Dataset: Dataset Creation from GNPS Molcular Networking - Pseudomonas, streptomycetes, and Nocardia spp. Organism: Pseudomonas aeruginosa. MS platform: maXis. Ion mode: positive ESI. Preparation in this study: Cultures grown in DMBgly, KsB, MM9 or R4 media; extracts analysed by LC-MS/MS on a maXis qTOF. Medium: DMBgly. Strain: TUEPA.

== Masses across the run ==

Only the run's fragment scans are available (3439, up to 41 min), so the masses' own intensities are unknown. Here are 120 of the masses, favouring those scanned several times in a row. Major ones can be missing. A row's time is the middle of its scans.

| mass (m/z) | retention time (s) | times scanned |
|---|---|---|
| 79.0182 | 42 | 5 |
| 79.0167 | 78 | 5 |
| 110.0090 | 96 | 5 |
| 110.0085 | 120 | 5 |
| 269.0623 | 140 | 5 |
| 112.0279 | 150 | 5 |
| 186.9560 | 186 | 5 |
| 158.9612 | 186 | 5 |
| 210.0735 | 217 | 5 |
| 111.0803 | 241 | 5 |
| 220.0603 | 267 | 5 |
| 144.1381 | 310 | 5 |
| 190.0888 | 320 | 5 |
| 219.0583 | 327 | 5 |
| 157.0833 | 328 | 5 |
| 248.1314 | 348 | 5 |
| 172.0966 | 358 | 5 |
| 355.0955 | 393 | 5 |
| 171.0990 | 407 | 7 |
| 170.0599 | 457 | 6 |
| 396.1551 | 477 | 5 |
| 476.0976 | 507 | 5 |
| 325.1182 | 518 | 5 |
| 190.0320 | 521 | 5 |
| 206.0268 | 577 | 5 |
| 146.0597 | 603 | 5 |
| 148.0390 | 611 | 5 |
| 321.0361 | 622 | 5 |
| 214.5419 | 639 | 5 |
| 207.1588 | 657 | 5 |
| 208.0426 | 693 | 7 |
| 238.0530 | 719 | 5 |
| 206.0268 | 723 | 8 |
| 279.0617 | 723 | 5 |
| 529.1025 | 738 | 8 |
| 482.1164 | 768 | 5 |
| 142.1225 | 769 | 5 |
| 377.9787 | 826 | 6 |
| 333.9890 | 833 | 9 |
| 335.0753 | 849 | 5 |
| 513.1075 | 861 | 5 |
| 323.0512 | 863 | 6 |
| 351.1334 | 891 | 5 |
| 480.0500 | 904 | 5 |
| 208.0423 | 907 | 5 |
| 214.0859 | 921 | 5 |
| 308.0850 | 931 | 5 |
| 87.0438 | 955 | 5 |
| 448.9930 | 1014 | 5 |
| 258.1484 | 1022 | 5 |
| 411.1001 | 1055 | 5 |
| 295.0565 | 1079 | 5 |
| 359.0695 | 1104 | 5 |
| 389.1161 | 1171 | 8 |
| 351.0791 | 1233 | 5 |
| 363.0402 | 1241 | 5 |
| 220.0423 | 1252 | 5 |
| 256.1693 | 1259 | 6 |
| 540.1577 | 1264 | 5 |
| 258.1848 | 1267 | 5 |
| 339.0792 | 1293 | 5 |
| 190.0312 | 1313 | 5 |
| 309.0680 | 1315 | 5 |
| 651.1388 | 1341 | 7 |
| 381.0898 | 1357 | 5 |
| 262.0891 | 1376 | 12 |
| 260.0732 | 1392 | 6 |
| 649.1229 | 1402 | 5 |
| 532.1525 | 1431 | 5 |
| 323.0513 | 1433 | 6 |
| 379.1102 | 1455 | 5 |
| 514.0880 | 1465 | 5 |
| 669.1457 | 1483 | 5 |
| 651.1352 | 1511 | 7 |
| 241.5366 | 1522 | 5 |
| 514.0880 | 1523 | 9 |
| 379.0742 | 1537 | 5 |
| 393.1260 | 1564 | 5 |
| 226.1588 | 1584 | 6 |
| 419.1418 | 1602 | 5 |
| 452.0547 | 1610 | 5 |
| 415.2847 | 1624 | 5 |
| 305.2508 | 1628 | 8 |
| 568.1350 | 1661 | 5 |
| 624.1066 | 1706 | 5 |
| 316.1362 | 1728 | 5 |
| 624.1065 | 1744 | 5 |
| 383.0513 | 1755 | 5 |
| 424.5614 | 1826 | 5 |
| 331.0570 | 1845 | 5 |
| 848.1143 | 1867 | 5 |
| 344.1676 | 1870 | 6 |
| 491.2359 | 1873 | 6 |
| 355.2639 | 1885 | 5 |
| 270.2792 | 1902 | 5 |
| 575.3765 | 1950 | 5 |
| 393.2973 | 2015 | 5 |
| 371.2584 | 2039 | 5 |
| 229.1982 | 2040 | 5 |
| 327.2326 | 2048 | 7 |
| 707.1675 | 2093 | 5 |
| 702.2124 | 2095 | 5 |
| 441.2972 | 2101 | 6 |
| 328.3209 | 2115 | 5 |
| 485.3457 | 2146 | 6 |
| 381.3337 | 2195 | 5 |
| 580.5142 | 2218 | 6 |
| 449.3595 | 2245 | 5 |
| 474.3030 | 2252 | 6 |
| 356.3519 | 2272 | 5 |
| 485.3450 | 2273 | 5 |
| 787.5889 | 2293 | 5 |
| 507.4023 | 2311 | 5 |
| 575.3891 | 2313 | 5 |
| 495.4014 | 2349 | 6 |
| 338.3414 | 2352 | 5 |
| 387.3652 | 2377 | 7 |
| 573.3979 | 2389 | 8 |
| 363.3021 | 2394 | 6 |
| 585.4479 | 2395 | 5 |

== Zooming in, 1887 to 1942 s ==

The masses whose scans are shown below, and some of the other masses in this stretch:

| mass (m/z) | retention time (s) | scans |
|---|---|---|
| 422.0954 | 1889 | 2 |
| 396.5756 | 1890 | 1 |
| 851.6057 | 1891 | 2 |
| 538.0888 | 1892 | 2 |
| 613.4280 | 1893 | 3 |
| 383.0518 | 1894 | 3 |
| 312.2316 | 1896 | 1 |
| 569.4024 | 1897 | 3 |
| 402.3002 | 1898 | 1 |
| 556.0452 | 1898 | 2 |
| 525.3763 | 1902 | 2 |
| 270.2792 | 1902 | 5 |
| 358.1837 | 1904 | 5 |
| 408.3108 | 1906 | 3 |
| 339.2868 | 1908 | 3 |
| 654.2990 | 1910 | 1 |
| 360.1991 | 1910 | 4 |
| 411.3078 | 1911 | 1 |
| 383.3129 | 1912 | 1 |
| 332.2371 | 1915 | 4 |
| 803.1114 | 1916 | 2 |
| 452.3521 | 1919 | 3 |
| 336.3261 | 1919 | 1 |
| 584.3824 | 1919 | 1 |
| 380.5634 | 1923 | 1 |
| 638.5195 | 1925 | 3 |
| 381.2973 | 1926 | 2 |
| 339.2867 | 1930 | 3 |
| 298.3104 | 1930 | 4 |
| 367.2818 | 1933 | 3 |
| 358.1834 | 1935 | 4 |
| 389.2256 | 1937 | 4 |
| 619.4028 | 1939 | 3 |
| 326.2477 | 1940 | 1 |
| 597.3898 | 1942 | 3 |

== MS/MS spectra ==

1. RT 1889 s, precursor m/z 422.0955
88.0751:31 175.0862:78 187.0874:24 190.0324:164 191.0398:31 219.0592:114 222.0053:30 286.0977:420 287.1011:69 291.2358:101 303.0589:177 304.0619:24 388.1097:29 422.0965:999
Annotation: Low-mass fragments fit 88.0751 C4H10NO+. Formula candidates: C19H17N3NaO7+, score 0.12. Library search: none.

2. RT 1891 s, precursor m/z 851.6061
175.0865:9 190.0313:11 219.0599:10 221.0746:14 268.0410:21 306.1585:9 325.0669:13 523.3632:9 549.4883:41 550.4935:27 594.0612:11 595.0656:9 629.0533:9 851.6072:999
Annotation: Best ion formula, uncertain: C43H88NaO14+. This ion alone may not settle the call.

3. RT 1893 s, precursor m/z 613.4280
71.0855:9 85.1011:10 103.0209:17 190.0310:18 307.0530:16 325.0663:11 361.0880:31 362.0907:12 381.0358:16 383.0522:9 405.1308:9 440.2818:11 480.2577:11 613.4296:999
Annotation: Low-mass fragments fit 85.1011 C6H13+, 71.0855 C5H11+. No confident formula. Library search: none.

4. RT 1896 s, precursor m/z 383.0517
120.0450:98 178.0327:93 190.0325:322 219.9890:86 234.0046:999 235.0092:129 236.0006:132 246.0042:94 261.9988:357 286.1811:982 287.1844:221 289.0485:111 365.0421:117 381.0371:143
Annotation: Ion C19H15N2O3S2+, likely [M+H]+ of C19H14N2O3S2; structure open. Confidence 0.86.
Fragment ions: 120.0450 C7H6NO+; 178.0327 C9H8NOS+; 219.9890 C10H6NOS2+; 234.0046 C11H8NOS2+; 246.0042 C12H8NOS2+; 261.9988 C12H8NO2S2+; 365.0421 C19H13N2O2S2+ (loss of H2O)

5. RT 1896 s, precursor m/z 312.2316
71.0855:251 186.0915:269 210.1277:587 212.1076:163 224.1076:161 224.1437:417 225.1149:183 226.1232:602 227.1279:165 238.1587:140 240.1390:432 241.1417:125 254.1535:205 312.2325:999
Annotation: Ion C21H30NO+, likely [M+H]+ of C21H29NO; structure open. Confidence 0.96.
Fragment ions: 71.0855 C5H11+; 186.0915 C12H12NO+; 210.1277 C15H16N+; 212.1076 C14H14NO+; 224.1437 C16H18N+ (loss of C5H12O); 226.1232 C15H16NO+ (loss of C6H14); 238.1587 C17H20N+ (loss of C4H10O); 240.1390 C16H18NO+ (loss of C5H12); 254.1535 C17H20NO+ (loss of C4H10); 312.2325 C21H30NO+ (precursor)

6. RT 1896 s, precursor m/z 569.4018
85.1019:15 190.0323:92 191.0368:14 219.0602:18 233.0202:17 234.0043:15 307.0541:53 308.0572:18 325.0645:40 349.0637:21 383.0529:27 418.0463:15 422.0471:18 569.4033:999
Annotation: Low-mass fragments fit 85.1019 C6H13+. No confident formula. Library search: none.

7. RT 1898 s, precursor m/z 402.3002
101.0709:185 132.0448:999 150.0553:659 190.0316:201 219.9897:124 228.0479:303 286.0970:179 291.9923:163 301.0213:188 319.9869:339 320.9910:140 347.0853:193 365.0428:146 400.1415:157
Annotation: Best ion formula, uncertain: C25H40NO3+. Much of the strong signal is not assigned to this ion.

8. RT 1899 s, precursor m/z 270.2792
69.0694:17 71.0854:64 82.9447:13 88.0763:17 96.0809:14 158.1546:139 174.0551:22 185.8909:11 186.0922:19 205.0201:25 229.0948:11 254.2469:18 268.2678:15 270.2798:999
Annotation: Best ion formula, uncertain: C17H36NO+. Confidence 0.84.
Possible structures for C17H35NO [M+H]+ (probability): Capsi-amide, CC(=O)NCCCCCCCCCCCCC(C)C (0.09); 7-methyl-N-octyloctanamide, CCCCCCCCNC(=O)CCCCCC(C)C (0.05); none of these (0.86)
Fragment ions: 69.0694 C5H9+; 71.0854 C5H11+; 88.0763 C4H10NO+; 96.0809 C6H10N+; 158.1546 C9H20NO+; 270.2798 C17H36NO+ (precursor)

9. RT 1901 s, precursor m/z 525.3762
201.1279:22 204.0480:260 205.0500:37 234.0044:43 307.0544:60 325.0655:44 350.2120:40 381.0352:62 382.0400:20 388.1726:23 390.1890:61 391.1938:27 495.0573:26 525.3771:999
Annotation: No confident formula. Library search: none.

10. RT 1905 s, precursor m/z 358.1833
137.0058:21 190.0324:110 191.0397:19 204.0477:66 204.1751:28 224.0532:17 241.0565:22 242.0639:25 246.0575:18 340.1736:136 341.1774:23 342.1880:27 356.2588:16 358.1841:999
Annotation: Neutral losses: H2O to 340.1736. Formula candidates: C15H29NNaO7+, score 0.72; C21H28NO2S+, score 0.27. The first would be C15H29NO7 as [M+Na]+. If C15H29NNaO7+: peaks explained: 340.1736 C15H27NNaO6+, 242.0639 C8H13NNaO6+, 204.1751 C14H22N+, 204.0477 C5H11NNaO6+. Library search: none.

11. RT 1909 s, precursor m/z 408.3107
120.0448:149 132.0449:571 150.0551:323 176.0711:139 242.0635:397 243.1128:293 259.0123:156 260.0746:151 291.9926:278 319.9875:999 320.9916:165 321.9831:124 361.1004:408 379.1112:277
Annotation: Ion C24H42NO4+, likely [M+H]+ of C24H41NO4; structure open. Much of the strong signal is not assigned to this ion.

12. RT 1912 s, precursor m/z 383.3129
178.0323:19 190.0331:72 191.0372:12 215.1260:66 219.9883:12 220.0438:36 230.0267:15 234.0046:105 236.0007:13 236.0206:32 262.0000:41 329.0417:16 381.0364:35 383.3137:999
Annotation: No confident formula. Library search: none.

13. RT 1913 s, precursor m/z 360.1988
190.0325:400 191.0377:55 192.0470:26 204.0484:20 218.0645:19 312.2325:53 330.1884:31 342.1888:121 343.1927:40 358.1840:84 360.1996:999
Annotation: Neutral losses: H2O to 342.1888. Formula candidates: C15H31NNaO7+, score 0.71; C21H30NO2S+, score 0.28. The first would be C15H31NO7 as [M+Na]+. If C15H31NNaO7+: fragments: 342.1888 C15H29NNaO6+, 330.1884 C14H29NNaO6+, 218.0645 C6H13NNaO6+, 204.0484 C5H11NNaO6+. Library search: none.

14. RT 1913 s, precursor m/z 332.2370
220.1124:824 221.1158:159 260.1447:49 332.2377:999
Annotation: Ion C24H30N+, likely [M+H]+ of C24H29N; structure open. Confidence 0.96.
Possible structures for C24H29N [M+H]+ (probability): N-[4-(2,4,4-trimethylpentan-2-yl)phenyl]naphthalen-1-amine, CC(C)(C)CC(C)(C)c1ccc(Nc2cccc3ccccc23)cc1 (0.18); none of these (0.82)
Fragment ions: 220.1124 C16H14N+; 260.1447 C19H18N+ (loss of C5H12); 332.2377 C24H30N+ (precursor)

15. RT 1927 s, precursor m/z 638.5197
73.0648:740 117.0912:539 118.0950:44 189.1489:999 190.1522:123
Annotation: Best ion formula, uncertain: C34H72NO9+. Confidence 0.68.
Fragment ions: 73.0648 C4H9O+; 117.0912 C6H13O2+; 189.1489 C10H21O3+

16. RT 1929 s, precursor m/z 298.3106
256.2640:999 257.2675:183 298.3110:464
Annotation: Ion C19H40NO+, likely [M+H]+ of C19H39NO; structure open. Confidence 0.88.
Fragment ions: 256.2640 C16H34NO+ (loss of C3H6); 298.3110 C19H40NO+ (precursor)

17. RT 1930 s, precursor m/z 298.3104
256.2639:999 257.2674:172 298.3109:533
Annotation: Ion C19H40NO+, likely [M+H]+ of C19H39NO; structure open. Confidence 0.88.
Fragment ions: 256.2639 C16H34NO+ (loss of C3H6); 298.3109 C19H40NO+ (precursor)

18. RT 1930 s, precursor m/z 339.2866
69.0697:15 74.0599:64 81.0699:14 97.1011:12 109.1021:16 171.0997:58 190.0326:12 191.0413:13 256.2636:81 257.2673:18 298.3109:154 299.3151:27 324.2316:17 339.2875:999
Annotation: Low-mass fragments fit 97.1011 C7H13+, 81.0699 C6H9+, 74.0599 C3H8NO+, 69.0697 C5H9+. No confident formula. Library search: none.

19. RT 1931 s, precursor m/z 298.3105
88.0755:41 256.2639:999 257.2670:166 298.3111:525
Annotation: Ion C19H40NO+, likely [M+H]+ of C19H39NO; structure open. Confidence 0.99. Likely class: Fatty Acyls.
Possible structures for C19H39NO [M+H]+ (probability): Hexadecanoic acid propylamide, CCCCCCCCCCCCCCCC(=O)NCCC (0.15); Palmitoylisopropylamide, CCCCCCCCCCCCCCCC(=O)NC(C)C (0.09); none of these (0.76)
Fragment ions: 88.0755 C4H10NO+; 256.2639 C16H34NO+ (loss of C3H6); 298.3111 C19H40NO+ (precursor)

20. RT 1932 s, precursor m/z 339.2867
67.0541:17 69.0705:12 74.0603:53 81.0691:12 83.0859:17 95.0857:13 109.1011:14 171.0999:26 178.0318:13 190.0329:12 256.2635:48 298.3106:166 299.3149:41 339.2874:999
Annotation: Low-mass fragments fit 109.1011 C8H13+, 95.0857 C7H11+, 83.0859 C6H11+, 74.0603 C3H8NO+, 69.0705 C5H9+, 67.0541 C5H7+. No confident formula. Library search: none.

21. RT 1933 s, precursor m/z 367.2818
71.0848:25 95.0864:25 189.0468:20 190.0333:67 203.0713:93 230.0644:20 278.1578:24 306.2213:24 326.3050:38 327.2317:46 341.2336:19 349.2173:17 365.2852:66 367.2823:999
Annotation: No confident formula. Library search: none.

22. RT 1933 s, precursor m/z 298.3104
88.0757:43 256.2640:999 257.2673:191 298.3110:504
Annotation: Ion C19H40NO+, likely [M+H]+ of C19H39NO; structure open. Confidence 0.88.
Fragment ions: 88.0757 C4H10NO+; 256.2640 C16H34NO+ (loss of C3H6); 298.3110 C19H40NO+ (precursor)

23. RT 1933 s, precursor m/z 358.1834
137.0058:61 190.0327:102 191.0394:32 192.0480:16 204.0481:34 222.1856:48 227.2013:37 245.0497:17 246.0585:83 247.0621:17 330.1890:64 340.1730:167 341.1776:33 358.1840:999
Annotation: Ion C21H28NO2S+, likely [M+H]+ of C21H27NO2S; structure open. Confidence 0.79.
Fragment ions: 137.0058 C7H5OS+; 191.0394 C10H9NOS+•; 192.0480 C10H10NOS+; 204.0481 C11H10NOS+; 222.1856 C14H24NO+; 246.0585 C13H12NO2S+; 330.1890 C20H28NOS+ (loss of CO); 340.1730 C21H26NOS+ (loss of H2O); 358.1840 C21H28NO2S+ (precursor)

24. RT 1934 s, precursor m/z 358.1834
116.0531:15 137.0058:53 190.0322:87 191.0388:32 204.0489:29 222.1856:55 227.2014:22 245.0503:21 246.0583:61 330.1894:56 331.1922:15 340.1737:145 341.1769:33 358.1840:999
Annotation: Ion C21H28NO2S+, likely [M+H]+ of C21H27NO2S; structure open. Confidence 0.79.
Fragment ions: 116.0531 C5H10NS+; 137.0058 C7H5OS+; 204.0489 C11H10NOS+; 222.1856 C14H24NO+; 245.0503 C13H11NO2S+•; 246.0583 C13H12NO2S+; 330.1894 C20H28NOS+ (loss of CO); 340.1737 C21H26NOS+ (loss of H2O); 358.1840 C21H28NO2S+ (precursor)

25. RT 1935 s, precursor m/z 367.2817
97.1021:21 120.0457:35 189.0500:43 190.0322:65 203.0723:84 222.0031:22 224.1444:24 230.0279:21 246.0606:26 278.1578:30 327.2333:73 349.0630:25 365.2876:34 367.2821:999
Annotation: No confident formula. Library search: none.

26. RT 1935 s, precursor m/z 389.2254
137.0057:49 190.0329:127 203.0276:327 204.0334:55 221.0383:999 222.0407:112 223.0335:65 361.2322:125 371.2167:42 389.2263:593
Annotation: Best ion formula, uncertain: C22H33N2O2S+. Confidence 0.53.
Fragment ions: 137.0057 C7H5OS+; 203.0276 C10H7N2OS+; 221.0383 C10H9N2O2S+; 361.2322 C21H33N2OS+ (loss of CO); 371.2167 C22H31N2OS+ (loss of H2O); 389.2263 C22H33N2O2S+ (precursor)

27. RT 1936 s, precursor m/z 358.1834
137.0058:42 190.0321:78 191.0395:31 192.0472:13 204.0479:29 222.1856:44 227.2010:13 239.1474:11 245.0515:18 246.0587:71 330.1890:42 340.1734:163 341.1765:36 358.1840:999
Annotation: Ion C21H28NO2S+, likely [M+H]+ of C21H27NO2S; structure open. Confidence 0.79.
Fragment ions: 137.0058 C7H5OS+; 191.0395 C10H9NOS+•; 192.0472 C10H10NOS+; 204.0479 C11H10NOS+; 222.1856 C14H24NO+; 239.1474 C14H23OS+; 245.0515 C13H11NO2S+•; 246.0587 C13H12NO2S+; 330.1890 C20H28NOS+ (loss of CO); 340.1734 C21H26NOS+ (loss of H2O); 358.1840 C21H28NO2S+ (precursor)

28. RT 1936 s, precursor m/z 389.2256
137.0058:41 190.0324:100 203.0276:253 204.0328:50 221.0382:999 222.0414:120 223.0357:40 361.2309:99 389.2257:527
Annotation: Best ion formula, uncertain: C22H33N2O2S+. Confidence 0.53.
Fragment ions: 137.0058 C7H5OS+; 203.0276 C10H7N2OS+; 221.0382 C10H9N2O2S+; 361.2309 C21H33N2OS+ (loss of CO); 389.2257 C22H33N2O2S+ (precursor)

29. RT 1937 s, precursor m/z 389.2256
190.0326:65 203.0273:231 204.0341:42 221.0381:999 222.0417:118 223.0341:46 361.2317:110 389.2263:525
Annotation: Best ion formula, uncertain: C22H33N2O2S+. Confidence 0.53.
Fragment ions: 203.0273 C10H7N2OS+; 221.0381 C10H9N2O2S+; 361.2317 C21H33N2OS+ (loss of CO); 389.2263 C22H33N2O2S+ (precursor)

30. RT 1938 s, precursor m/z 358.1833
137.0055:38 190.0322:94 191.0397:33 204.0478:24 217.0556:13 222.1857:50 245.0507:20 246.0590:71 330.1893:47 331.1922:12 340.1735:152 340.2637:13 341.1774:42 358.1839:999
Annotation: Ion C21H28NO2S+, likely [M+H]+ of C21H27NO2S; structure open. Confidence 0.79.
Fragment ions: 137.0055 C7H5OS+; 191.0397 C10H9NOS+•; 204.0478 C11H10NOS+; 222.1857 C14H24NO+; 245.0507 C13H11NO2S+•; 246.0590 C13H12NO2S+; 330.1893 C20H28NOS+ (loss of CO); 340.1735 C21H26NOS+ (loss of H2O); 358.1839 C21H28NO2S+ (precursor)

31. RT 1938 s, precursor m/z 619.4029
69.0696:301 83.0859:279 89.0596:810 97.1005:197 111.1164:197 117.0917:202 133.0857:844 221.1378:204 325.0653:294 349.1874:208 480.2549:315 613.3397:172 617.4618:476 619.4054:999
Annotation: Low-mass fragments fit 117.0917 C6H13O2+, 111.1164 C8H15+, 89.0596 C4H9O2+, 83.0859 C6H11+, 69.0696 C5H9+. No confident formula. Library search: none.

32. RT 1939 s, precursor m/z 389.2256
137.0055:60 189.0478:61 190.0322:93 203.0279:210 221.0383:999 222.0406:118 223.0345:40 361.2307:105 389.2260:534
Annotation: Best ion formula, uncertain: C22H33N2O2S+. Confidence 0.53.
Fragment ions: 137.0055 C7H5OS+; 189.0478 C10H9N2S+; 203.0279 C10H7N2OS+; 221.0383 C10H9N2O2S+; 361.2307 C21H33N2OS+ (loss of CO); 389.2260 C22H33N2O2S+ (precursor)

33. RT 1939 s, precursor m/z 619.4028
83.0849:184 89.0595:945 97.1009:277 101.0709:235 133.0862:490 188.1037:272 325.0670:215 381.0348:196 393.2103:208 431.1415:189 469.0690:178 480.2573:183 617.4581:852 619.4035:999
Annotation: Best ion formula, uncertain: C30H60NaO11+.

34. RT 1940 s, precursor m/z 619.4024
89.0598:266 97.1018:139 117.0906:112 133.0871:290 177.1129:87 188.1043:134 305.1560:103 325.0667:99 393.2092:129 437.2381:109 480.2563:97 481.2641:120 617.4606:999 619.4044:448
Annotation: Best ion formula, uncertain: C30H60NaO11+.

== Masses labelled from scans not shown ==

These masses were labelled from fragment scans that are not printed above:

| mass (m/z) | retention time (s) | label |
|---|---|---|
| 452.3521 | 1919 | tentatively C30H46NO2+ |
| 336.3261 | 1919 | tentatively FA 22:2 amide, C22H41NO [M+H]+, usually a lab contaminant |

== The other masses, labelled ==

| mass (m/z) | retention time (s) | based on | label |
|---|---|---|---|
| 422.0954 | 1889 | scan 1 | unlabelled |
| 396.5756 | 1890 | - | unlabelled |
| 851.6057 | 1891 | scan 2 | tentatively C43H88NaO14+ |
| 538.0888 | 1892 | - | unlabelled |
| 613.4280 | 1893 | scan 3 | unlabelled |
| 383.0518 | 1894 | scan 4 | probably C19H14N2O3S2 [M+H]+ |
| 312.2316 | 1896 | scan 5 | probably C21H29NO [M+H]+ |
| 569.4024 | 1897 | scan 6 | unlabelled |
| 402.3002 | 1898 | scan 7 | tentatively C25H40NO3+ (the spectrum may be mixed) |
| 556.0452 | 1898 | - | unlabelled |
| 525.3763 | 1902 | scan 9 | unlabelled |
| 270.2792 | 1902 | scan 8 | tentatively C17H36NO+ |
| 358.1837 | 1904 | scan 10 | unlabelled |
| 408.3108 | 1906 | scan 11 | probably C24H41NO4 [M+H]+ (the spectrum may be mixed) |
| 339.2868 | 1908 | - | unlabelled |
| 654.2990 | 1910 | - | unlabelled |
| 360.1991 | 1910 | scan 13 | unlabelled |
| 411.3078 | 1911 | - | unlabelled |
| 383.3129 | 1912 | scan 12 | unlabelled |
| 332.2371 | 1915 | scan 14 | probably C24H29N [M+H]+ |
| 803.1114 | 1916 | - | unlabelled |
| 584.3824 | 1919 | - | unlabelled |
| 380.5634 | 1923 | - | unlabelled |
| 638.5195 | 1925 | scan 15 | tentatively C34H72NO9+ |
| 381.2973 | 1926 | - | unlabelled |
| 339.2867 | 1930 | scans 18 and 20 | unlabelled |
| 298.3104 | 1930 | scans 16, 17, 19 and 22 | probably C19H39NO [M+H]+ |
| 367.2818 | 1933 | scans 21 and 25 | unlabelled |
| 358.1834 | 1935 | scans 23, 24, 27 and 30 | probably C21H27NO2S [M+H]+ |
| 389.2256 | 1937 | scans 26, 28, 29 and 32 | tentatively C22H33N2O2S+ |
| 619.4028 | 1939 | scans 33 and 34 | tentatively C30H60NaO11+, in a PEG-type series, so probably a contaminant |
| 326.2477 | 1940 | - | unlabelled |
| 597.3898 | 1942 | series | likely a PEG-type polymer or detergent, in a series with steps of C2H4O |